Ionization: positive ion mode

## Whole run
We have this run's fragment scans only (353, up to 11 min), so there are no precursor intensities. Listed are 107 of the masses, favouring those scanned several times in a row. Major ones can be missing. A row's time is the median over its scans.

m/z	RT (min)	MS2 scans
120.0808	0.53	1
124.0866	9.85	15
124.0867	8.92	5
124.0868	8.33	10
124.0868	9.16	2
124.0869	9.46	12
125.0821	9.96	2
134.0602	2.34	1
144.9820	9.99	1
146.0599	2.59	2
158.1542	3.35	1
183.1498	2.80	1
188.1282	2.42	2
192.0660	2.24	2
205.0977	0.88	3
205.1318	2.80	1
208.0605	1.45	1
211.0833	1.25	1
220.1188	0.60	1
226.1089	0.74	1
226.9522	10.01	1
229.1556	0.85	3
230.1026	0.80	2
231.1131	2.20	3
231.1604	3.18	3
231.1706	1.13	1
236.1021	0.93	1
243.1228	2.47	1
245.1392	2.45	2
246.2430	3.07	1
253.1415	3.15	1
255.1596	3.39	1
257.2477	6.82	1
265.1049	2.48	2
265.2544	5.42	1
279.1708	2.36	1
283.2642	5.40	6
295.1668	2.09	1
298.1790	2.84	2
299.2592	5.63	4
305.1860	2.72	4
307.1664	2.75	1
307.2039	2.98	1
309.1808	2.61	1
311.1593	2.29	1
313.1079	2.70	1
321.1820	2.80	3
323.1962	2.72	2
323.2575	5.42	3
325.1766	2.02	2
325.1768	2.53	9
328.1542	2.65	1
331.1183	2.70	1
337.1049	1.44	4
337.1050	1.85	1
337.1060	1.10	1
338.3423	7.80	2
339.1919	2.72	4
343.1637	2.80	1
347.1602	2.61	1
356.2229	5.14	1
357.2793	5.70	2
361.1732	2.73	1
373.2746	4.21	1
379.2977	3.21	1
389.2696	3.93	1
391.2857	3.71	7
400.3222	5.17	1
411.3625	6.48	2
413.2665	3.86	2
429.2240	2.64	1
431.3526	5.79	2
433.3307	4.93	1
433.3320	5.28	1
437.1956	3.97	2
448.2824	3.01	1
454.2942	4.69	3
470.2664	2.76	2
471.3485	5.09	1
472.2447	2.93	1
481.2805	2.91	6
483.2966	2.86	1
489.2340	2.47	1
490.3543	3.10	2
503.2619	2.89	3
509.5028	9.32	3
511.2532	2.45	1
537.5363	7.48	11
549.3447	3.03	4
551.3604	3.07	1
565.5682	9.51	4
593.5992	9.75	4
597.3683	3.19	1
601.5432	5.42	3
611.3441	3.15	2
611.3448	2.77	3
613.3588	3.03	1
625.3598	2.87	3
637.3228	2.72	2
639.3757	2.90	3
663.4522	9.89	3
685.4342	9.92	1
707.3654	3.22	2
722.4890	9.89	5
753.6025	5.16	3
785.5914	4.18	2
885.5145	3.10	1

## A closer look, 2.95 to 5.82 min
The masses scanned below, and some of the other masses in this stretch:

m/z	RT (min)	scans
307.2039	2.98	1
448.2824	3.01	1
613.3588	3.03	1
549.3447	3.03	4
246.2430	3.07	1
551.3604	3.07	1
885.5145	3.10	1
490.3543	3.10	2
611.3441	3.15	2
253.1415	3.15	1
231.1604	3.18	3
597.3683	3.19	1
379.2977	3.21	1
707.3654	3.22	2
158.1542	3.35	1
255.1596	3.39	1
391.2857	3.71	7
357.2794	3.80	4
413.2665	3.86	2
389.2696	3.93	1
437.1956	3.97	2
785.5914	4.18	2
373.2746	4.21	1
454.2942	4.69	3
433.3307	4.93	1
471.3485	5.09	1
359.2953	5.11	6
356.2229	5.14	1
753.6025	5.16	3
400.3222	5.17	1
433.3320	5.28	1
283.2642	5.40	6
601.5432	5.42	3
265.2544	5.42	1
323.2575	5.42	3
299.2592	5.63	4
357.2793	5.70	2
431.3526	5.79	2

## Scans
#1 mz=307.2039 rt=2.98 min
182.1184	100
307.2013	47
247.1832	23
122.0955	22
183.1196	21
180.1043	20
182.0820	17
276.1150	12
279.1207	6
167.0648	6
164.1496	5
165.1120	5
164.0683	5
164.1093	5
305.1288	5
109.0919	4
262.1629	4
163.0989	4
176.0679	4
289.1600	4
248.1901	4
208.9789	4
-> Likely formula C17H26N2O3 ([M+H]+, ion C17H27N2O3+). A better scan would help confirm this. (p = 0.71).
Annotated peaks:
- 307.2013 = C17H27N2O3+ precursor
- 182.1184 = C10H16NO2+
- 182.0820 = C9H12NO3+
- 122.0955 = C8H12N+

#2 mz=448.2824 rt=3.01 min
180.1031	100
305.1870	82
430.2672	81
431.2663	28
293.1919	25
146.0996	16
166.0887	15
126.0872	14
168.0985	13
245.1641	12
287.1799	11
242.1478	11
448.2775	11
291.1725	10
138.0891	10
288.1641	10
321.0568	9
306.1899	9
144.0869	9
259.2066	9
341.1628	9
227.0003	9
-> Ion formula probably C24H38N3O5+. A better scan would help confirm this. (p = 0.73).
Annotated peaks:
- 448.2775 = C24H38N3O5+ precursor
- 430.2672 = C24H36N3O4+
- 305.1870 = C17H25N2O3+
- 291.1725 = C21H23O+
- 287.1799 = C22H23+
- 259.2066 = C18H27O+
- 245.1641 = C15H21N2O+
- 168.0985 = C4H14N3O4+

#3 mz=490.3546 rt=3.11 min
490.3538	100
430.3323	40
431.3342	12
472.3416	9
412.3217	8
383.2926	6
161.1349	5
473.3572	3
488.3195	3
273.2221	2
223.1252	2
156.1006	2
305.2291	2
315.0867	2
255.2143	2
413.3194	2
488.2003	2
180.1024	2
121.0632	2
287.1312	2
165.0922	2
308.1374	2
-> Ion formula probably C29H48NO5+. (p = 0.80). Class: Steroids and steroid derivatives.
Annotated peaks:
- 490.3538 = C29H48NO5+ precursor
- 472.3416 = C29H46NO4+
- 430.3323 = C27H44NO3+
- 412.3217 = C27H42NO2+
- 383.2926 = C26H39O2+
- 273.2221 = C19H29O+
- 180.1024 = C10H14NO2+
- 156.1006 = C8H14NO2+

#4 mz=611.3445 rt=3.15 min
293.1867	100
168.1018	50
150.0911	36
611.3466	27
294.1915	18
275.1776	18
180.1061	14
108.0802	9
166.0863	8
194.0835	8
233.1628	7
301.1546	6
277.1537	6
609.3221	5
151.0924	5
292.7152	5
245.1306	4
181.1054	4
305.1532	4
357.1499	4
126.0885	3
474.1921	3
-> Likely formula C33H46N4O7 ([M+H]+, ion C33H47N4O7+). (p = 0.78). Class: Tetrapyrroles and derivatives. A better scan would help confirm this.
Annotated peaks:
- 611.3466 = C33H47N4O7+ precursor
- 301.1546 = C17H21N2O3+
- 293.1867 = C16H25N2O3+
- 277.1537 = C15H21N2O3+
- 275.1776 = C21H23+
- 245.1306 = C19H17+
- 168.1018 = C9H14NO2+
- 166.0863 = C9H12NO2+
- 150.0911 = C9H12NO+
- 108.0802 = C7H10N+

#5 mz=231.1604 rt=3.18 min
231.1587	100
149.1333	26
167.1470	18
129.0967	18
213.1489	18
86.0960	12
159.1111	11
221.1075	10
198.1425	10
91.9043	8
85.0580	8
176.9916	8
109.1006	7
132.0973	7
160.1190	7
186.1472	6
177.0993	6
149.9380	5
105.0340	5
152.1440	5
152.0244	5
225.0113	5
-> Precursor loses H2O to 213.1489. Low-mass fragments fit 152.1440 C10H18N+, 109.1006 C8H13+, 86.0960 C5H12N+. No formula scored well. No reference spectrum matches.

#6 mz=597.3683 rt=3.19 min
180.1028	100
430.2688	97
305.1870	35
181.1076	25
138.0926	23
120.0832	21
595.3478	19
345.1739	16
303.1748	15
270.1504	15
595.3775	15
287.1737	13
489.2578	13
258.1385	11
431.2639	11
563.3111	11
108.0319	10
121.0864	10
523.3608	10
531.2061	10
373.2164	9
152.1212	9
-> Tentatively Stercobilinogen, CCC1C(=O)NC(Cc2[nH]c(Cc3[nH]c(CC4NC(=O)C(C)C4CC)c(C)c3CCC(=O)O)c(CCC(=O)O)c2C)C1C (C33H48N4O6, [M+H]+). A better scan would help confirm this. (p = 0.55).
Chance of each structure for C33H48N4O6 [M+H]+:
- Stercobilinogen, CCC1C(=O)NC(Cc2[nH]c(Cc3[nH]c(CC4NC(=O)C(C)C4CC)c(C)c3CCC(=O)O)c(CCC(=O)O)c2C)C1C, p=0.55
- not listed, p=0.45
Annotated peaks:
- 431.2639 = C23H35N4O4+
- 430.2688 = C24H36N3O4+
- 373.2164 = C26H29O2+
- 345.1739 = C23H23NO2+•
- 305.1870 = C17H25N2O3+
- 303.1748 = C22H23O+
- 287.1737 = C17H23N2O2+
- 270.1504 = C17H20NO2+
- 258.1385 = C20H18+•
- 180.1028 = C10H14NO2+
- 108.0319 = C5H4N2O+•

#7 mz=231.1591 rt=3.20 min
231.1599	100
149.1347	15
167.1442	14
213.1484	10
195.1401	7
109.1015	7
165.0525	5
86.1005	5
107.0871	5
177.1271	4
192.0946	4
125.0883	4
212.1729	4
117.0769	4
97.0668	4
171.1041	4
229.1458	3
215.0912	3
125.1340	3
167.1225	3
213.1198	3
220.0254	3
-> Likely formula C12H22O4 ([M+H]+, ion C12H23O4+).

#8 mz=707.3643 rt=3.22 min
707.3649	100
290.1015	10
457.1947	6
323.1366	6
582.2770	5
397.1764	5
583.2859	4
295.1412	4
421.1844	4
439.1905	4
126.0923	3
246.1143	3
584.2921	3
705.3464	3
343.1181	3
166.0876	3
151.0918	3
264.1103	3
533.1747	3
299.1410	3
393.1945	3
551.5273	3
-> Low-mass fragments fit 126.0923 C7H12NO+. No formula scored well. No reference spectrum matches.

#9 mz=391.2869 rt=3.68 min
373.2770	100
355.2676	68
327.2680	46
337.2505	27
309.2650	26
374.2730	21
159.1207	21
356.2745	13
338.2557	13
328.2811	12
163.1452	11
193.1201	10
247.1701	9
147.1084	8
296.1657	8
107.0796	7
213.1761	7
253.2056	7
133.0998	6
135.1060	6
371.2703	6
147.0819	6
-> Ion formula probably C24H39O4+.

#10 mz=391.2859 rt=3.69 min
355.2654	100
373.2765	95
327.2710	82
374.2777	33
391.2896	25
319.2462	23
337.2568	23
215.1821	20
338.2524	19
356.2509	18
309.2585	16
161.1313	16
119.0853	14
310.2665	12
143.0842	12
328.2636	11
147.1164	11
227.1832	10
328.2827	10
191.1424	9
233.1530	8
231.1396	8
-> Composition C24H39O4+; not identified further. A better scan would help confirm this.

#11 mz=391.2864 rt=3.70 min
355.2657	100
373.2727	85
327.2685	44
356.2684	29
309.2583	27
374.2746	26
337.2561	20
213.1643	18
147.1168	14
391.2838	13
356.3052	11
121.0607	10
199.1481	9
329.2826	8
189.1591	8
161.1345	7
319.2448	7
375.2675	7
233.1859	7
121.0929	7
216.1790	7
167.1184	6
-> Composition C24H39O4+; not identified further. A better scan would help confirm this.

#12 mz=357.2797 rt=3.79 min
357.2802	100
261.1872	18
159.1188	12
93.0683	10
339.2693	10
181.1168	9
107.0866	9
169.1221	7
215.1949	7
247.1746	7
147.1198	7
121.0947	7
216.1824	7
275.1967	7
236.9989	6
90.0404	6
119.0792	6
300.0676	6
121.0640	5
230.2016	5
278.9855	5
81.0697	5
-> Ion formula probably C24H37O2+.

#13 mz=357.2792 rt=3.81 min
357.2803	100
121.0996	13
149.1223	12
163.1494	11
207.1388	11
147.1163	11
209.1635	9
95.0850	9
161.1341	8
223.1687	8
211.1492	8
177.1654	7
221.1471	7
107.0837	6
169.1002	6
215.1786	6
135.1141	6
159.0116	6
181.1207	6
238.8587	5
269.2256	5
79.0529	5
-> Composition C24H37O2+; not identified further. A better scan would help confirm this.

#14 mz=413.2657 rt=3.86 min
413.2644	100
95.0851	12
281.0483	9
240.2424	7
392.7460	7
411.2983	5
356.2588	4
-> Ion formula probably C24H38NaO4+. A better scan would help confirm this.

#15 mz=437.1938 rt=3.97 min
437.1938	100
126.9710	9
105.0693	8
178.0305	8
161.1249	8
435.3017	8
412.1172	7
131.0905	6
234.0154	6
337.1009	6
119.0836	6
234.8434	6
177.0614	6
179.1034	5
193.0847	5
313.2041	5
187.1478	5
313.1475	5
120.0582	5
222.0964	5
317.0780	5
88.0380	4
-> Ion formula probably C24H30NaO6+. A better scan would help confirm this.

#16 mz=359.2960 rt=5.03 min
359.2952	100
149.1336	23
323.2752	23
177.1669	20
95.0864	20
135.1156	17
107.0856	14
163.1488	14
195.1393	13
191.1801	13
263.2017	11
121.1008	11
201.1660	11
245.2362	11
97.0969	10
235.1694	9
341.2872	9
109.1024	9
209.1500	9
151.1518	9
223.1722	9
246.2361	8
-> Composition C24H39O2+; not identified further.

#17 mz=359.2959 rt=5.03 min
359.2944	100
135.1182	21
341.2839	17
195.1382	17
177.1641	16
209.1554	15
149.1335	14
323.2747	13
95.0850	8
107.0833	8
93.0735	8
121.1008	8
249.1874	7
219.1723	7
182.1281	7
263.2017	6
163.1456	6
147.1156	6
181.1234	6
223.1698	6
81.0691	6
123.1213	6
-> Tentatively Lithocholic acid, CC(CCC(=O)O)C1CCC2C3CCC4CC(O)CCC4(C)C3CCC12C (C24H40O3, [M+H-H2O]+).

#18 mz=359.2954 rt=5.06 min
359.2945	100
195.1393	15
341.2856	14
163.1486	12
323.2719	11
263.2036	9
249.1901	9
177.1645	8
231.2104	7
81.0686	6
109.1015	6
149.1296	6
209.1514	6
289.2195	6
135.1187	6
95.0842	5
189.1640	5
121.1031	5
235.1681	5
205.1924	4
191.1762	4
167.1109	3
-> Composition C24H39O2+; not identified further. A better scan would help confirm this.

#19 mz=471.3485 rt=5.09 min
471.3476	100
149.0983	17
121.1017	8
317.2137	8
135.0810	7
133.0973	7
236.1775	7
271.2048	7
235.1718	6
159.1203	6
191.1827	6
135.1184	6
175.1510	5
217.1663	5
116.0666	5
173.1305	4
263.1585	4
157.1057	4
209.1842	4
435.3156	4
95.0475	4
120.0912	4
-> Composition C30H47O4+; not identified further.

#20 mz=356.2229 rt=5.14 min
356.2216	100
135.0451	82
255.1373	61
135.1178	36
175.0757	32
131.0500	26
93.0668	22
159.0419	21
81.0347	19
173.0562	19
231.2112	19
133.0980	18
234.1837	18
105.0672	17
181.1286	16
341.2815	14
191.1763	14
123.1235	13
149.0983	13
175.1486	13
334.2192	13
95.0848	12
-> Ion formula probably C22H30NO3+.

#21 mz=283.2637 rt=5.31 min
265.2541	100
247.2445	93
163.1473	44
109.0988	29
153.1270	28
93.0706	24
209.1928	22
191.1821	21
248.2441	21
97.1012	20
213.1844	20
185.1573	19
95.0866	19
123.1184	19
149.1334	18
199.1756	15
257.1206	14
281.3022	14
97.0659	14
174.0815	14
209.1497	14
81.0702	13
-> Composition C18H35O2+; not identified further.

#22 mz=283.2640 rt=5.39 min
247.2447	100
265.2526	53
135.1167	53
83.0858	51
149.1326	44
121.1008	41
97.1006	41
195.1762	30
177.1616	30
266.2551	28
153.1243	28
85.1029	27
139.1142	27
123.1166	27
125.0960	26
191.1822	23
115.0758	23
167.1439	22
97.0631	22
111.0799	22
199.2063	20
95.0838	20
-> Composition C18H35O2+; not identified further. (p = 1.00).
Annotated peaks:
- 265.2526 = C18H33O+
- 199.2063 = C13H27O+
- 167.1439 = C11H19O+
- 149.1326 = C11H17+
- 135.1167 = C10H15+
- 125.0960 = C8H13O+
- 123.1166 = C9H15+
- 121.1008 = C9H13+
- 115.0758 = C6H11O2+
- 111.0799 = C7H11O+
- 97.1006 = C7H13+
- 83.0858 = C6H11+

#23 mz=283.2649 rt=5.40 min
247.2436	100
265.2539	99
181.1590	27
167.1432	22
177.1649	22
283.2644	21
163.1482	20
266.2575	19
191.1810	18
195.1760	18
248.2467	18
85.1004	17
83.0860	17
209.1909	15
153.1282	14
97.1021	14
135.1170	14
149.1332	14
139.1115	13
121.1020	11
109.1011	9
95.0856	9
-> Composition C18H35O2+; not identified further. (p = 1.00).
Annotated peaks:
- 283.2644 = C18H35O2+ precursor
- 265.2539 = C18H33O+
- 209.1909 = C14H25O+
- 181.1590 = C12H21O+
- 167.1432 = C11H19O+
- 153.1282 = C10H17O+
- 149.1332 = C11H17+
- 139.1115 = C9H15O+
- 135.1170 = C10H15+
- 121.1020 = C9H13+
- 109.1011 = C8H13+
- 97.1021 = C7H13+
- 95.0856 = C7H11+
- 85.1004 = C6H13+
- 83.0860 = C6H11+

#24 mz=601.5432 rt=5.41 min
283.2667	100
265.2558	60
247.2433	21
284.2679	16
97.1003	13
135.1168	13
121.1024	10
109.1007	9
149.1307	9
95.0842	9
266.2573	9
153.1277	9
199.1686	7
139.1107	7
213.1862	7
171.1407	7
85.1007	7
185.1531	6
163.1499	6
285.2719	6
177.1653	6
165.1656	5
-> Ion formula probably C36H73O6+. A better scan would help confirm this. Much of the strong signal is not assigned to this ion.

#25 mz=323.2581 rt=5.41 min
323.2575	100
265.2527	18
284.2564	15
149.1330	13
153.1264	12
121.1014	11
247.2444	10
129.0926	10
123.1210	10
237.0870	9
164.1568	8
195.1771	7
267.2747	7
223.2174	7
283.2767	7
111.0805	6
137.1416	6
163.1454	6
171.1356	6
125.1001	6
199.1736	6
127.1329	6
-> Composition C20H35O3+; not identified further.

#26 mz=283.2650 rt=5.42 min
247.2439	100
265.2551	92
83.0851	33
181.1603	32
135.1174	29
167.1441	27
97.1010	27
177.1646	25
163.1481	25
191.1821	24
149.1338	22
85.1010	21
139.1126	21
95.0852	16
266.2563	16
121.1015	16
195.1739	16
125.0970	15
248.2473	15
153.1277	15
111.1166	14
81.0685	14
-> Composition C18H35O2+; not identified further. A better scan would help confirm this.

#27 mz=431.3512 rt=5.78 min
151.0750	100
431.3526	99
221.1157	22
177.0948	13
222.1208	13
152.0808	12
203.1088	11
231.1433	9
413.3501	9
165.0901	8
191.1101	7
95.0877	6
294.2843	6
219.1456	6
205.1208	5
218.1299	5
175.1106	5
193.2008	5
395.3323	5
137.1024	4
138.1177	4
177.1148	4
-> Ion formula probably C28H47O3+. A better scan would help confirm this. (p = 0.79).
Annotated peaks:
- 431.3526 = C28H47O3+ precursor
- 395.3323 = C28H43O+
- 221.1157 = C13H17O3+
- 205.1208 = C13H17O2+
- 175.1106 = C12H15O+
- 165.0901 = C10H13O2+
- 151.0750 = C9H11O2+

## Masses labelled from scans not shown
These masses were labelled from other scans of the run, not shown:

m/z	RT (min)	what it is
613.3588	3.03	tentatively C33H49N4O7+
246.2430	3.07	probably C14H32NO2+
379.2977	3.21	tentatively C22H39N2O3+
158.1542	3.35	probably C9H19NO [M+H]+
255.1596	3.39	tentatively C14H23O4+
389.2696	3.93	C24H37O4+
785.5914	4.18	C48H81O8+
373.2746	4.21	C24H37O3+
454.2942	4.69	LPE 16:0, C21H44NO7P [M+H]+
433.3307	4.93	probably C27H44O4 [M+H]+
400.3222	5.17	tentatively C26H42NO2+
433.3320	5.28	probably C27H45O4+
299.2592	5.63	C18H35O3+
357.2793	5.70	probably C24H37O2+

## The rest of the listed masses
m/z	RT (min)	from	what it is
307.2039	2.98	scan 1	probably C17H26N2O3 [M+H]+
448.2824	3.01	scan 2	tentatively C24H38N3O5+
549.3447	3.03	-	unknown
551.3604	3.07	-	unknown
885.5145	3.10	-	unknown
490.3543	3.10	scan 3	tentatively C29H48NO5+
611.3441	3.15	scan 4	probably C33H46N4O7 [M+H]+
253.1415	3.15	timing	probably [M+Na]+ of the molecule that gives 231.1604 (C12H22O4)
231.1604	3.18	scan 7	probably C12H22O4 [M+H]+
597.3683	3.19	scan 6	tentatively Stercobilinogen, C33H48N4O6 [M+H]+
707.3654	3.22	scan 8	unknown
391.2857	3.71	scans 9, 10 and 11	tentatively C24H39O4+
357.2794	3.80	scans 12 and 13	tentatively C24H37O2+
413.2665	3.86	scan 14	tentatively C24H38NaO4+
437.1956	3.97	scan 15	tentatively C24H30NaO6+
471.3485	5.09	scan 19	probably C30H47O4+
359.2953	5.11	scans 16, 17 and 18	tentatively Lithocholic acid, C24H40O3 [M+H-H2O]+
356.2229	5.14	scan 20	tentatively C22H30NO3+
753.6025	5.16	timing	probably [2M+H]+ of the molecule that gives 359.2953 (tentatively Lithocholic acid)
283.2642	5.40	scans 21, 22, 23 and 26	probably C18H35O2+
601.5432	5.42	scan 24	tentatively C36H73O6+ (the spectrum may be mixed)
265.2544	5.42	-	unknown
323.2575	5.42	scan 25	probably C20H35O3+
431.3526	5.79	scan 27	tentatively C28H47O3+

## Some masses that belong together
- At 3.18 min, 2 masses probably come from one molecule, C12H22O4: 231.1604 [M+H]+ and 253.1415 [M+Na]+.
- At 5.11 min, 2 masses probably come from one molecule, tentatively Lithocholic acid (C24H40O3): 359.2953 [M+H-H2O]+ and 753.6025 [2M+H]+.